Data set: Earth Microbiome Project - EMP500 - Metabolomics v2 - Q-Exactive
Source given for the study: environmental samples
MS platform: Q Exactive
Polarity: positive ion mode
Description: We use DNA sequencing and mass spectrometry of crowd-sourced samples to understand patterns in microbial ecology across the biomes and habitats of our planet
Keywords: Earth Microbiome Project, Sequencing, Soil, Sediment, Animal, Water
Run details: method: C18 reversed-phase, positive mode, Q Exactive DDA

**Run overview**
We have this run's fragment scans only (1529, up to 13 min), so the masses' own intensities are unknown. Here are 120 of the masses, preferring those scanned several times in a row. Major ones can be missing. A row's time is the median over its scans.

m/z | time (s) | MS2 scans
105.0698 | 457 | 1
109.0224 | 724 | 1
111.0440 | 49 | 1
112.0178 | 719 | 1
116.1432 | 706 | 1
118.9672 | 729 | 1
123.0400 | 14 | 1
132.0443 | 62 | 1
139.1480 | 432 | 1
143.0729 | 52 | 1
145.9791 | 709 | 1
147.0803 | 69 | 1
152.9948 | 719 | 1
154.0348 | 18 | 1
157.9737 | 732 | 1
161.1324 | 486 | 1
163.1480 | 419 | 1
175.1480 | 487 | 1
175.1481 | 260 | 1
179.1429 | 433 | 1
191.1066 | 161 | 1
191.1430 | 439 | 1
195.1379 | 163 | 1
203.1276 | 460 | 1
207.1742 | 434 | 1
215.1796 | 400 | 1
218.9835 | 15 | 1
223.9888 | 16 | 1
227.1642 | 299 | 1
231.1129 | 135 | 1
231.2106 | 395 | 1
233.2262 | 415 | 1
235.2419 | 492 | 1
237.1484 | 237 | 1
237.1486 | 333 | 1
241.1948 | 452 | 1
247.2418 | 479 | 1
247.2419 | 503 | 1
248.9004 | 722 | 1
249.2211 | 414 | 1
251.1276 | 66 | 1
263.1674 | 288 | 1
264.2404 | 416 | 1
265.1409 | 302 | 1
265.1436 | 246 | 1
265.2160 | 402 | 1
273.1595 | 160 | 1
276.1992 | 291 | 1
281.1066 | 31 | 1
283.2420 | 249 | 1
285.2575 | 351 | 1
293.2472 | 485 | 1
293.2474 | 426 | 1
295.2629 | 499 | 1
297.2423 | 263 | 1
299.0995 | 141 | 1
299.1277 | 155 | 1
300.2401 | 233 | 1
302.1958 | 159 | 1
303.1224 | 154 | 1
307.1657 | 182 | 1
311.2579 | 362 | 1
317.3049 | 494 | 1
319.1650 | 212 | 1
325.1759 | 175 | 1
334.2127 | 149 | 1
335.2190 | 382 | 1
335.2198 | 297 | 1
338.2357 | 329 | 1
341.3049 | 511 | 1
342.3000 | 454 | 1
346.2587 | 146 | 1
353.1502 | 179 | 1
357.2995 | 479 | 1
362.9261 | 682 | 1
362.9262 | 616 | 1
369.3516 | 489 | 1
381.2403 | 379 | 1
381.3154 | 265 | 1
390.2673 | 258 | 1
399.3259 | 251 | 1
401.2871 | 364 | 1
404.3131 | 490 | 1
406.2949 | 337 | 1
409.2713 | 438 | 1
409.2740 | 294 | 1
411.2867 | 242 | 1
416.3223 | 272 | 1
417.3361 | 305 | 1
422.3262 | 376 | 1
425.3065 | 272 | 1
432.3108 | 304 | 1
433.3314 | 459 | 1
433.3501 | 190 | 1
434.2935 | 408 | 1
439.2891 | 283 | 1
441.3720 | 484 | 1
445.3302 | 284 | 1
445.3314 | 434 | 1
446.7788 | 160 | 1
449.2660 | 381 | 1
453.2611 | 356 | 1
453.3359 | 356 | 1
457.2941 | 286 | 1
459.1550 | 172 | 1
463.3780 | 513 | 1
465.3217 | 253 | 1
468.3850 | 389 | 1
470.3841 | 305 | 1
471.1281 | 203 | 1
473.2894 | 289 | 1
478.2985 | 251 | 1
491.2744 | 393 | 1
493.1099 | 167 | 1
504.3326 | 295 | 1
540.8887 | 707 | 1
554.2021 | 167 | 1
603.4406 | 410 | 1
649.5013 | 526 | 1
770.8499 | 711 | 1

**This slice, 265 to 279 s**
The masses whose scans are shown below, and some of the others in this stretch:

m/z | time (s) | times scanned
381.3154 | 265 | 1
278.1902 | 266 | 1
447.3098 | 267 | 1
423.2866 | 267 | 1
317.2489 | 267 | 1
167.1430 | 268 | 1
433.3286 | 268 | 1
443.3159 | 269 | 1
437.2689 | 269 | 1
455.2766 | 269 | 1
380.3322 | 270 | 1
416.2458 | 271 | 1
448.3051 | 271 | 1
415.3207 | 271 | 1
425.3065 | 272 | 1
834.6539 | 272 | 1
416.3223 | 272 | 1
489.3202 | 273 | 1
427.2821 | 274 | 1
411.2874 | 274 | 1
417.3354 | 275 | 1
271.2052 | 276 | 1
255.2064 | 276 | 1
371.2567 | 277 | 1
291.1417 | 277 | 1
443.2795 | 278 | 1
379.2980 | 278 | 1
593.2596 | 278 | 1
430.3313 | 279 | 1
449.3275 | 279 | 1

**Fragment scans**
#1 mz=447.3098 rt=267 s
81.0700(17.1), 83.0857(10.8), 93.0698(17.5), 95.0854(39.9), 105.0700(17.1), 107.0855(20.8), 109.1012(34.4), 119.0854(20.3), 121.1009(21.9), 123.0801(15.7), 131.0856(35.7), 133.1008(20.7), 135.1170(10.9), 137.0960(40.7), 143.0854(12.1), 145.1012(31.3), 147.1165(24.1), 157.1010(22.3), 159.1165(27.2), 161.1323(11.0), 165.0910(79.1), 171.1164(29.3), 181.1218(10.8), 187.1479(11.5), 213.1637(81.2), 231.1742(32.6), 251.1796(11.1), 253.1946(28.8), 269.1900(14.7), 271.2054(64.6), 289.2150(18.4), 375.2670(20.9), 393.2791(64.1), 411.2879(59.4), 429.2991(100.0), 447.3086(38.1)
Level 3: related to the [M+H-H2O]+ ion of cholic acid, CC(CCC(=O)O)C1CCC2C3C(O)CC4CC(O)CCC4(C)C3CC(O)C12C, with +C3H4O (+56.0262 Da). That gives C27H43O5+. Treat the relationship as a lead only.
Assigned peaks:
- 81.0700 C6H9+
- 83.0857 C6H11+
- 93.0698 C7H9+
- 95.0854 C7H11+
- 105.0700 C8H9+
- 107.0855 C8H11+
- 109.1012 C8H13+
- 119.0854 C9H11+
- 123.0801 C8H11O+
- 131.0856 C10H11+
- 133.1008 C10H13+
- 137.0960 C9H13O+
- 143.0854 C11H11+
- 145.1012 C11H13+
- 147.1165 C11H15+
- 157.1010 C12H13+
- 159.1165 C12H15+
- 161.1323 C12H17+
- 171.1164 C13H15+
- 187.1479 C14H19+
- 213.1637 C16H21+
- 231.1742 C16H23O+
- 269.1900 C19H25O+
- 271.2054 C19H27O+
- 393.2791 C27H37O2+ (3 H2O lost)
- 429.2991 C27H41O4+ (H2O lost)
- 447.3086 precursor

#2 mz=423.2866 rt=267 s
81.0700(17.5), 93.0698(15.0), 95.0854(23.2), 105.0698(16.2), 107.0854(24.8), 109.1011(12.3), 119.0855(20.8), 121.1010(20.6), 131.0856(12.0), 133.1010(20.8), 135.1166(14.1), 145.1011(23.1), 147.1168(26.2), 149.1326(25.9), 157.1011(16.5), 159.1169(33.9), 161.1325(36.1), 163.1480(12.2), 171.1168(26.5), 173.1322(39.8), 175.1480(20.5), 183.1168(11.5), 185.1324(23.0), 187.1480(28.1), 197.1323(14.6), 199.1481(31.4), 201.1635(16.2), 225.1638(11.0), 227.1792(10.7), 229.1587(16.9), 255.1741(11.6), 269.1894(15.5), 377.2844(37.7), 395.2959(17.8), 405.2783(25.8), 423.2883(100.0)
Composition C26H40NaO3+; not identified further. Another ion of the same compound would help confirm this. Estimated probability 0.91.
Assigned peaks:
- 81.0700 C6H9+
- 93.0698 C7H9+
- 95.0854 C7H11+
- 105.0698 C8H9+
- 107.0854 C8H11+
- 109.1011 C8H13+
- 119.0855 C9H11+
- 131.0856 C10H11+
- 133.1010 C10H13+
- 145.1011 C11H13+
- 147.1168 C11H15+
- 149.1326 C11H17+
- 157.1011 C12H13+
- 159.1169 C12H15+
- 161.1325 C12H17+
- 163.1480 C12H19+
- 171.1168 C13H15+
- 173.1322 C13H17+
- 175.1480 C13H19+
- 183.1168 C14H15+
- 185.1324 C14H17+
- 187.1480 C14H19+
- 197.1323 C15H17+
- 199.1481 C15H19+
- 201.1635 C15H21+
- 225.1638 C17H21+
- 227.1792 C17H23+
- 229.1587 C16H21O+
- 255.1741 C18H23O+
- 269.1894 C19H25O+
- 423.2883 precursor

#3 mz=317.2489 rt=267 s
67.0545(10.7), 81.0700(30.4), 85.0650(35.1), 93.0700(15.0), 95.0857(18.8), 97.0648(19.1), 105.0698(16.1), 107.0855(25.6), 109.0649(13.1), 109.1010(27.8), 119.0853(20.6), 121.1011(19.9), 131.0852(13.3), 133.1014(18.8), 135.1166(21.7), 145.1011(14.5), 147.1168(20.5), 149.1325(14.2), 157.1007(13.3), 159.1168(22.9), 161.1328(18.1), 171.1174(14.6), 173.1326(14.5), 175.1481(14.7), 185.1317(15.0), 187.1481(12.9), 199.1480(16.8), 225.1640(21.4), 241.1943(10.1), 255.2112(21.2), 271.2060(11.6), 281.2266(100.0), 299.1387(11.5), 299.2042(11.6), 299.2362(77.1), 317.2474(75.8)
Composition C21H33O2+; not identified further. Estimated probability 1.00.
Assigned peaks:
- 67.0545 C5H7+
- 81.0700 C6H9+
- 85.0650 C5H9O+
- 93.0700 C7H9+
- 95.0857 C7H11+
- 97.0648 C6H9O+
- 105.0698 C8H9+
- 107.0855 C8H11+
- 109.0649 C7H9O+
- 109.1010 C8H13+
- 119.0853 C9H11+
- 131.0852 C10H11+
- 133.1014 C10H13+
- 145.1011 C11H13+
- 147.1168 C11H15+
- 149.1325 C11H17+
- 157.1007 C12H13+
- 159.1168 C12H15+
- 161.1328 C12H17+
- 171.1174 C13H15+
- 173.1326 C13H17+
- 175.1481 C13H19+
- 185.1317 C14H17+
- 187.1481 C14H19+
- 199.1480 C15H19+
- 241.1943 C18H25+ (C3H8O2 lost)
- 255.2112 C19H27+ (C2H6O2 lost)
- 271.2060 C19H27O+ (C2H6O lost)
- 281.2266 C21H29+ (2 H2O lost)
- 299.2362 C21H31O+ (H2O lost)
- 317.2474 precursor

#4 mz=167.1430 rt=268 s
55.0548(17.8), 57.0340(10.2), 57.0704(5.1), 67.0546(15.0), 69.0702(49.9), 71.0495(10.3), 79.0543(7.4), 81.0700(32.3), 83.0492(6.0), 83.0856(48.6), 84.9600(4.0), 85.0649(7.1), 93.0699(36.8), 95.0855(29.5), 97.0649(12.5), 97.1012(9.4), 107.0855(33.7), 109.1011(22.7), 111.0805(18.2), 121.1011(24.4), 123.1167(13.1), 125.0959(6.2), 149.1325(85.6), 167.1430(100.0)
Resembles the [M+H-2H2O]+ spectrum of 12-Hydroxy lauric acid (O=C(O)CCCCCCCCCCCO, m/z 181.1587); the precursor differs by -CH2. Ion formula C11H19O+.
Assigned peaks:
- 55.0548 C4H7+
- 57.0340 C3H5O+
- 57.0704 C4H9+
- 67.0546 C5H7+
- 69.0702 C5H9+ (C6H10O lost)
- 71.0495 C4H7O+ (C7H12 lost)
- 79.0543 C6H7+ (C5H12O lost)
- 81.0700 C6H9+ (C5H10O lost)
- 83.0492 C5H7O+ (C6H12 lost)
- 83.0856 C6H11+ (C5H8O lost)
- 85.0649 C5H9O+ (C6H10 lost)
- 93.0699 C7H9+ (C4H10O lost)
- 95.0855 C7H11+ (C4H8O lost)
- 97.0649 C6H9O+ (C5H10 lost)
- 97.1012 C7H13+ (C4H6O lost)
- 107.0855 C8H11+ (C3H8O lost)
- 109.1011 C8H13+ (C3H6O lost)
- 111.0805 C7H11O+ (C4H8 lost)
- 123.1167 C9H15+ (C2H4O lost)
- 125.0959 C8H13O+ (C3H6 lost)
- 149.1325 C11H17+ (H2O lost)
- 167.1430 precursor

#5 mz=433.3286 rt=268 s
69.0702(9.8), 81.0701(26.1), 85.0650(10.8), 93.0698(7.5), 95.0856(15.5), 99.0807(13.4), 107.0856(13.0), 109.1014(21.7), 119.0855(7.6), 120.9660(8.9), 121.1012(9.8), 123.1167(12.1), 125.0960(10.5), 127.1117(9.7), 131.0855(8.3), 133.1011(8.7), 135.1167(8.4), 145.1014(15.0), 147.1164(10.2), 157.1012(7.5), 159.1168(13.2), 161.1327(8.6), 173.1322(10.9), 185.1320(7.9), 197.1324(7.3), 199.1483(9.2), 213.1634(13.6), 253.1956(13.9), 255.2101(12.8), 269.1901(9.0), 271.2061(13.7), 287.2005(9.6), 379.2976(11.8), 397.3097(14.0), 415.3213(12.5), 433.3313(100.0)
Candidate ion formulas, none certain: C25H46NaO4+ 0.13. Precursor loses 3 H2O to 379.2976. Fragments with one fitting formula: 173.1322 C13H17+, 161.1327 C12H17+, 159.1168 C12H15+, 157.1012 C12H13+, 147.1164 C11H15+, 145.1014 C11H13+, 133.1011 C10H13+, 131.0855 C10H11+, 127.1117 C8H15O+, 125.0960 C8H13O+, 123.1167 C9H15+, 119.0855 C9H11+, 109.1014 C8H13+, 107.0856 C8H11+, 99.0807 C6H11O+, 95.0856 C7H11+, 93.0698 C7H9+, 85.0650 C5H9O+, 81.0701 C6H9+, 69.0702 C5H9+.

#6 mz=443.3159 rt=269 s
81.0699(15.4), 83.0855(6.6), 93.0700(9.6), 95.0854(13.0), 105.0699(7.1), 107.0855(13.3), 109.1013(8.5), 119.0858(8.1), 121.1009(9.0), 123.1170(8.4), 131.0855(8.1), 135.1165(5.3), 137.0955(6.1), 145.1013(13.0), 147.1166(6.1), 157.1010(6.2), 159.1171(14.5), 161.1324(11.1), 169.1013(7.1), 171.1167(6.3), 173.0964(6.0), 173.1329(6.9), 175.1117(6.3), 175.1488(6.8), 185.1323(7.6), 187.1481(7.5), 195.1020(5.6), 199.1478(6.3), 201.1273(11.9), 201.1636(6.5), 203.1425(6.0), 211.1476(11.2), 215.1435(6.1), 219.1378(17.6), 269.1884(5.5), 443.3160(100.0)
Composition C28H43O4+; not identified further. Estimated probability 0.98.
Assigned peaks:
- 81.0699 C6H9+
- 83.0855 C6H11+
- 93.0700 C7H9+
- 95.0854 C7H11+
- 105.0699 C8H9+
- 107.0855 C8H11+
- 109.1013 C8H13+
- 119.0858 C9H11+
- 123.1170 C9H15+
- 131.0855 C10H11+
- 137.0955 C9H13O+
- 145.1013 C11H13+
- 147.1166 C11H15+
- 157.1010 C12H13+
- 159.1171 C12H15+
- 161.1324 C12H17+
- 169.1013 C13H13+
- 171.1167 C13H15+
- 173.0964 C12H13O+
- 173.1329 C13H17+
- 175.1117 C12H15O+
- 175.1488 C13H19+
- 185.1323 C14H17+
- 187.1481 C14H19+
- 195.1020 C11H15O3+
- 199.1478 C15H19+
- 201.1273 C14H17O+
- 201.1636 C15H21+
- 203.1425 C14H19O+
- 211.1476 C16H19+
- 215.1435 C15H19O+
- 219.1378 C14H19O2+
- 443.3160 precursor
Candidates for C28H42O4 [M+H]+, with the chance of each:
- Triptocalline A, CC1=C2CCC3C(C)(CCC4(C)C5CC(C)C(=O)C(O)C5(C)CCC34C)C2CC(O)C1=O (10%)
- none of these (90%)

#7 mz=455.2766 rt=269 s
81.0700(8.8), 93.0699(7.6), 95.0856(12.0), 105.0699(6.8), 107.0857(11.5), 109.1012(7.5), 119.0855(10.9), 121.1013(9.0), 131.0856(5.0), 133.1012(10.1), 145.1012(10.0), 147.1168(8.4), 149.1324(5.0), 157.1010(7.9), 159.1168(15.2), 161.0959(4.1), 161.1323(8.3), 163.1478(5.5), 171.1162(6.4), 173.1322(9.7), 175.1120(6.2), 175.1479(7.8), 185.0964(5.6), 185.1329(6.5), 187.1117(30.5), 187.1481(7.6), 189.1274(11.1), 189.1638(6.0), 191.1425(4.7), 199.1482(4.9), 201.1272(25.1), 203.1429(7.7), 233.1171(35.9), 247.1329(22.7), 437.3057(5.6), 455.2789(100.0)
Composition C26H40NaO5+; not identified further. Another ion of the same compound would help confirm this. Estimated probability 0.92.
Assigned peaks:
- 81.0700 C6H9+
- 93.0699 C7H9+
- 95.0856 C7H11+
- 105.0699 C8H9+
- 107.0857 C8H11+
- 109.1012 C8H13+
- 119.0855 C9H11+
- 131.0856 C10H11+
- 133.1012 C10H13+
- 145.1012 C11H13+
- 147.1168 C11H15+
- 149.1324 C11H17+
- 157.1010 C12H13+
- 159.1168 C12H15+
- 161.0959 C11H13O+
- 161.1323 C12H17+
- 163.1478 C12H19+
- 171.1162 C13H15+
- 173.1322 C13H17+
- 175.1120 C12H15O+
- 175.1479 C13H19+
- 185.0964 C13H13O+
- 185.1329 C14H17+
- 187.1117 C13H15O+
- 187.1481 C14H19+
- 189.1274 C13H17O+
- 189.1638 C14H21+
- 191.1425 C13H19O+
- 199.1482 C15H19+
- 201.1272 C14H17O+
- 203.1429 C14H19O+
- 233.1171 C14H17O3+
- 247.1329 C15H19O3+
- 455.2789 precursor

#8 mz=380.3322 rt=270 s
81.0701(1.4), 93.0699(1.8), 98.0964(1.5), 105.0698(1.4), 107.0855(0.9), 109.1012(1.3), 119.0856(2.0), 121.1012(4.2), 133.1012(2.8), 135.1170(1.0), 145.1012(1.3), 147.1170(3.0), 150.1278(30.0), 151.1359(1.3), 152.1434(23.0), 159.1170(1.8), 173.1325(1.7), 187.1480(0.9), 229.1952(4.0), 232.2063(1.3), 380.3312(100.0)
Candidate ion formulas, none certain: C27H42N+ 0.56. Assuming C27H42N+: assigned product ions: 232.2063 C16H26N+, 229.1952 C17H25+, 173.1325 C13H17+, 159.1170 C12H15+, 152.1434 C10H18N+, 150.1278 C10H16N+, 147.1170 C11H15+, 145.1012 C11H13+, 133.1012 C10H13+, 119.0856 C9H11+, 109.1012 C8H13+, 105.0698 C8H9+, 98.0964 C6H12N+, 93.0699 C7H9+, 81.0701 C6H9+.

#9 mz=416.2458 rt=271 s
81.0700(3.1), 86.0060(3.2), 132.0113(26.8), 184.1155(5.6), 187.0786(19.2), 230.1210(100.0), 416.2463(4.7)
Candidate ion formulas, none certain: C21H38NO5S+ 0.90. If right, neutral C21H37NO5S, [M+H]+. Assuming C21H38NO5S+: assigned product ions: 230.1210 C11H20NO2S+, 187.0786 C9H15O2S+, 184.1155 C10H18NS+, 132.0113 C4H6NO2S+.

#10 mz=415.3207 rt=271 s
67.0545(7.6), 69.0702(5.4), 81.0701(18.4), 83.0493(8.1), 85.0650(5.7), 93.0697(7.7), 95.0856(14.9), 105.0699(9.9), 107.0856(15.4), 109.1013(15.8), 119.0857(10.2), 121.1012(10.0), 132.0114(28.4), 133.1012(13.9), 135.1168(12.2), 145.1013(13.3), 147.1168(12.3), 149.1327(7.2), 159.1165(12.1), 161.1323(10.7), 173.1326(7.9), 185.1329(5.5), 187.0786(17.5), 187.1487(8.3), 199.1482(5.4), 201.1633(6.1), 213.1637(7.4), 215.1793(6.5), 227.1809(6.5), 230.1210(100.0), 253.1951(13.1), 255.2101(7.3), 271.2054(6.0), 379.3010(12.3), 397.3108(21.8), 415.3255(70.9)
Precursor loses H2O to 397.3108. Fragments with one fitting formula: 173.1326 C13H17+, 161.1323 C12H17+, 159.1165 C12H15+, 149.1327 C11H17+, 147.1168 C11H15+, 145.1013 C11H13+, 133.1012 C10H13+, 119.0857 C9H11+, 109.1013 C8H13+, 107.0856 C8H11+, 105.0699 C8H9+, 95.0856 C7H11+, 93.0697 C7H9+, 85.0650 C5H9O+, 83.0493 C5H7O+, 81.0701 C6H9+, 69.0702 C5H9+, 67.0545 C5H7+.

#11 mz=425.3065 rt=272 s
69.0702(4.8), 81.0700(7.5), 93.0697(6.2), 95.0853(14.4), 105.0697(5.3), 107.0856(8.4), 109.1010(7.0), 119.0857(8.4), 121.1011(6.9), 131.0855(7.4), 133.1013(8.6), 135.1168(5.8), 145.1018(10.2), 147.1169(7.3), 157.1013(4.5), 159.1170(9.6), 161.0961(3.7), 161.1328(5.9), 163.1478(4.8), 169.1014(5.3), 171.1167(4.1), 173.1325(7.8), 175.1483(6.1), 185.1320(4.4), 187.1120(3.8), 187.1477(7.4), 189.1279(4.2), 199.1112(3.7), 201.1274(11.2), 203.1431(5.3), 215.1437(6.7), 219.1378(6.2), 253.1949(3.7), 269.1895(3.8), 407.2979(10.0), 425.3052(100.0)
Tentative composition C28H41O3+. A better scan would help confirm this. Estimated probability 0.51.
Assigned peaks:
- 69.0702 C5H9+
- 81.0700 C6H9+
- 93.0697 C7H9+
- 95.0853 C7H11+
- 105.0697 C8H9+
- 107.0856 C8H11+
- 109.1010 C8H13+
- 119.0857 C9H11+
- 131.0855 C10H11+
- 133.1013 C10H13+
- 145.1018 C11H13+
- 147.1169 C11H15+
- 157.1013 C12H13+
- 159.1170 C12H15+
- 161.0961 C11H13O+
- 161.1328 C12H17+
- 163.1478 C12H19+
- 169.1014 C13H13+
- 171.1167 C13H15+
- 173.1325 C13H17+
- 175.1483 C13H19+
- 185.1320 C14H17+
- 187.1120 C13H15O+
- 187.1477 C14H19+
- 189.1279 C13H17O+
- 199.1112 C14H15O+
- 201.1274 C14H17O+
- 203.1431 C14H19O+
- 215.1437 C15H19O+
- 219.1378 C14H19O2+
- 253.1949 C19H25+
- 269.1895 C19H25O+
- 425.3052 precursor

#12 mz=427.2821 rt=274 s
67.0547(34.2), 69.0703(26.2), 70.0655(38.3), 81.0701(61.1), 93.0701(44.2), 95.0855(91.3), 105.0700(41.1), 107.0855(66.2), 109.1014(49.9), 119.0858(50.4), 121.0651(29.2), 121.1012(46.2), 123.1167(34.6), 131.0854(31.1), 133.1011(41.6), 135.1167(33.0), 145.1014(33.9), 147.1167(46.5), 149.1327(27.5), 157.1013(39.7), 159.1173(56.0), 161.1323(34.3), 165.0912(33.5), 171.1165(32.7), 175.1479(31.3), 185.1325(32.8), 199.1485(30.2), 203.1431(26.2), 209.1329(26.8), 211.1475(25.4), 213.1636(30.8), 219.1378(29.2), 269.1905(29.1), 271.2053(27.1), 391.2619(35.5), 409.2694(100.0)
Precursor loses 2 H2O to 391.2619. Fragments with one fitting formula: 171.1165 C13H15+, 165.0912 C10H13O2+, 161.1323 C12H17+, 157.1013 C12H13+, 149.1327 C11H17+, 147.1167 C11H15+, 145.1014 C11H13+, 133.1011 C10H13+, 131.0854 C10H11+, 123.1167 C9H15+, 121.0651 C8H9O+, 119.0858 C9H11+, 109.1014 C8H13+, 107.0855 C8H11+, 105.0700 C8H9+, 95.0855 C7H11+, 93.0701 C7H9+, 81.0701 C6H9+, 70.0655 C4H8N+, 69.0703 C5H9+. Possible markers: 70.0655 (proline immonium).

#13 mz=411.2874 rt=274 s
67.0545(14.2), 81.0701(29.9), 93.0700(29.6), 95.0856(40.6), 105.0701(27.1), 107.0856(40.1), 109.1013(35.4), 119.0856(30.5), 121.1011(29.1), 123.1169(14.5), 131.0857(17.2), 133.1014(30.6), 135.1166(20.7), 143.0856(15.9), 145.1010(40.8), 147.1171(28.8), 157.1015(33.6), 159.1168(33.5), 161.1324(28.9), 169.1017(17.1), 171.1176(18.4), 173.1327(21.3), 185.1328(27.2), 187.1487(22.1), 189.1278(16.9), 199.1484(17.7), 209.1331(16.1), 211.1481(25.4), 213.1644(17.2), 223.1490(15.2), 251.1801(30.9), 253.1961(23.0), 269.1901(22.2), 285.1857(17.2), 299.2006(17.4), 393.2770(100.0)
Candidate ion formulas, none certain: C25H40NaO3+ 0.15. Precursor loses H2O to 393.2770. Fragments with one fitting formula: 173.1327 C13H17+, 161.1324 C12H17+, 159.1168 C12H15+, 157.1015 C12H13+, 147.1171 C11H15+, 145.1010 C11H13+, 143.0856 C11H11+, 133.1014 C10H13+, 131.0857 C10H11+, 123.1169 C9H15+, 119.0856 C9H11+, 109.1013 C8H13+, 107.0856 C8H11+, 105.0701 C8H9+, 95.0856 C7H11+, 93.0700 C7H9+, 81.0701 C6H9+, 67.0545 C5H7+.

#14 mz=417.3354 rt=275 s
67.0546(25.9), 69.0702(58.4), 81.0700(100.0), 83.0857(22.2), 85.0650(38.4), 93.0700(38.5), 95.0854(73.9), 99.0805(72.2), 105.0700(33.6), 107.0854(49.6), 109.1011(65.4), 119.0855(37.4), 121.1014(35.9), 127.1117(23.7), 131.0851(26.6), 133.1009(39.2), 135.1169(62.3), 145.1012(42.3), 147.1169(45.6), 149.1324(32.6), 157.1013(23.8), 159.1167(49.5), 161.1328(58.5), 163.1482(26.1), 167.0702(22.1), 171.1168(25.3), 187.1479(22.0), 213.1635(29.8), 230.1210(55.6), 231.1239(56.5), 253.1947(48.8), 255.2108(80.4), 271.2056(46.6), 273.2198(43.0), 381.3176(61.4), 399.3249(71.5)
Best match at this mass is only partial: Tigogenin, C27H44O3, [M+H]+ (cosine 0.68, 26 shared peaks). Candidate ion formulas, none certain: C27H45O3+ 0.88. Assuming C27H45O3+: peaks explained: 399.3249 C27H43O2+, 271.2056 C19H27O+, 255.2108 C19H27+, 213.1635 C16H21+, 187.1479 C14H19+, 171.1168 C13H15+, 167.0702 C9H11O3+, 163.1482 C12H19+, 161.1328 C12H17+, 159.1167 C12H15+, 157.1013 C12H13+, 149.1324 C11H17+, 147.1169 C11H15+, 145.1012 C11H13+, 133.1009 C10H13+, 131.0851 C10H11+, 127.1117 C8H15O+, 119.0855 C9H11+, 109.1011 C8H13+, 107.0854 C8H11+, 105.0700 C8H9+, 99.0805 C6H11O+, 95.0854 C7H11+, 93.0700 C7H9+, 85.0650 C5H9O+, 83.0857 C6H11+, 81.0700 C6H9+, 69.0702 C5H9+, 67.0546 C5H7+. Precursor loses H2O to 399.3249.

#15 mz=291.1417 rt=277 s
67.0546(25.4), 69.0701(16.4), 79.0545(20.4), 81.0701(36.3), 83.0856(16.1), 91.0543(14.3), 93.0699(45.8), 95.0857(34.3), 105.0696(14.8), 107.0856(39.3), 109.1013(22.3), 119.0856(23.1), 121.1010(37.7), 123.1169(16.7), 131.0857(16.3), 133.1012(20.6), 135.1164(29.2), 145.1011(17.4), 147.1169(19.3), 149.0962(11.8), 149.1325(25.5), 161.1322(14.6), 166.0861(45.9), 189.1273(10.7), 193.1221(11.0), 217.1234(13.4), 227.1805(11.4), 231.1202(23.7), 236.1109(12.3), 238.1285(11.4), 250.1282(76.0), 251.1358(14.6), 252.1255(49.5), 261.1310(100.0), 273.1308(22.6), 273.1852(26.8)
Precursor loses H2O to 273.1308, CH2O to 261.1310, C2H4O2 to 231.1202. Fragments with one fitting formula: 166.0861 C9H12NO2+, 161.1322 C12H17+, 149.1325 C11H17+, 149.0962 C10H13O+, 147.1169 C11H15+, 145.1011 C11H13+, 133.1012 C10H13+, 131.0857 C10H11+, 123.1169 C9H15+, 119.0856 C9H11+, 109.1013 C8H13+, 107.0856 C8H11+, 105.0696 C8H9+, 95.0857 C7H11+, 93.0699 C7H9+, 91.0543 C7H7+, 83.0856 C6H11+, 81.0701 C6H9+, 79.0545 C6H7+, 69.0701 C5H9+, 67.0546 C5H7+.

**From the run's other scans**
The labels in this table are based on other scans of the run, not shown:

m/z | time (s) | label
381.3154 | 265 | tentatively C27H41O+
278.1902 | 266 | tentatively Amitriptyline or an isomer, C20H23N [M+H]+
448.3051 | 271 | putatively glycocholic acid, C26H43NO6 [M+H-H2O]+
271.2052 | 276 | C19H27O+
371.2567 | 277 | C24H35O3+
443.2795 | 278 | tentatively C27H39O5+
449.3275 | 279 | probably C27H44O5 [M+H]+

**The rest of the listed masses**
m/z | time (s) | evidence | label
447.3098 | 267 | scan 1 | C27H43O5+
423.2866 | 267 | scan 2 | probably C26H40NaO3+
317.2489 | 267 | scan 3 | C21H33O2+
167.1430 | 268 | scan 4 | C11H19O+
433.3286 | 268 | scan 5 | unlabelled
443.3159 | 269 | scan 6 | C28H43O4+
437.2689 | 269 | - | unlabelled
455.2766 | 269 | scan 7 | probably C26H40NaO5+
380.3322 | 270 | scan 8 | unlabelled
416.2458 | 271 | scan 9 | unlabelled
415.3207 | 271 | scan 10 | unlabelled
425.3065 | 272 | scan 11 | tentatively C28H41O3+
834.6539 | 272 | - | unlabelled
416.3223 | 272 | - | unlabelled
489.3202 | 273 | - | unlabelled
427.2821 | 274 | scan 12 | unlabelled
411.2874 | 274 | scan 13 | unlabelled
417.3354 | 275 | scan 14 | unlabelled
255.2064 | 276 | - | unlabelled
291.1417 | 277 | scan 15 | unlabelled
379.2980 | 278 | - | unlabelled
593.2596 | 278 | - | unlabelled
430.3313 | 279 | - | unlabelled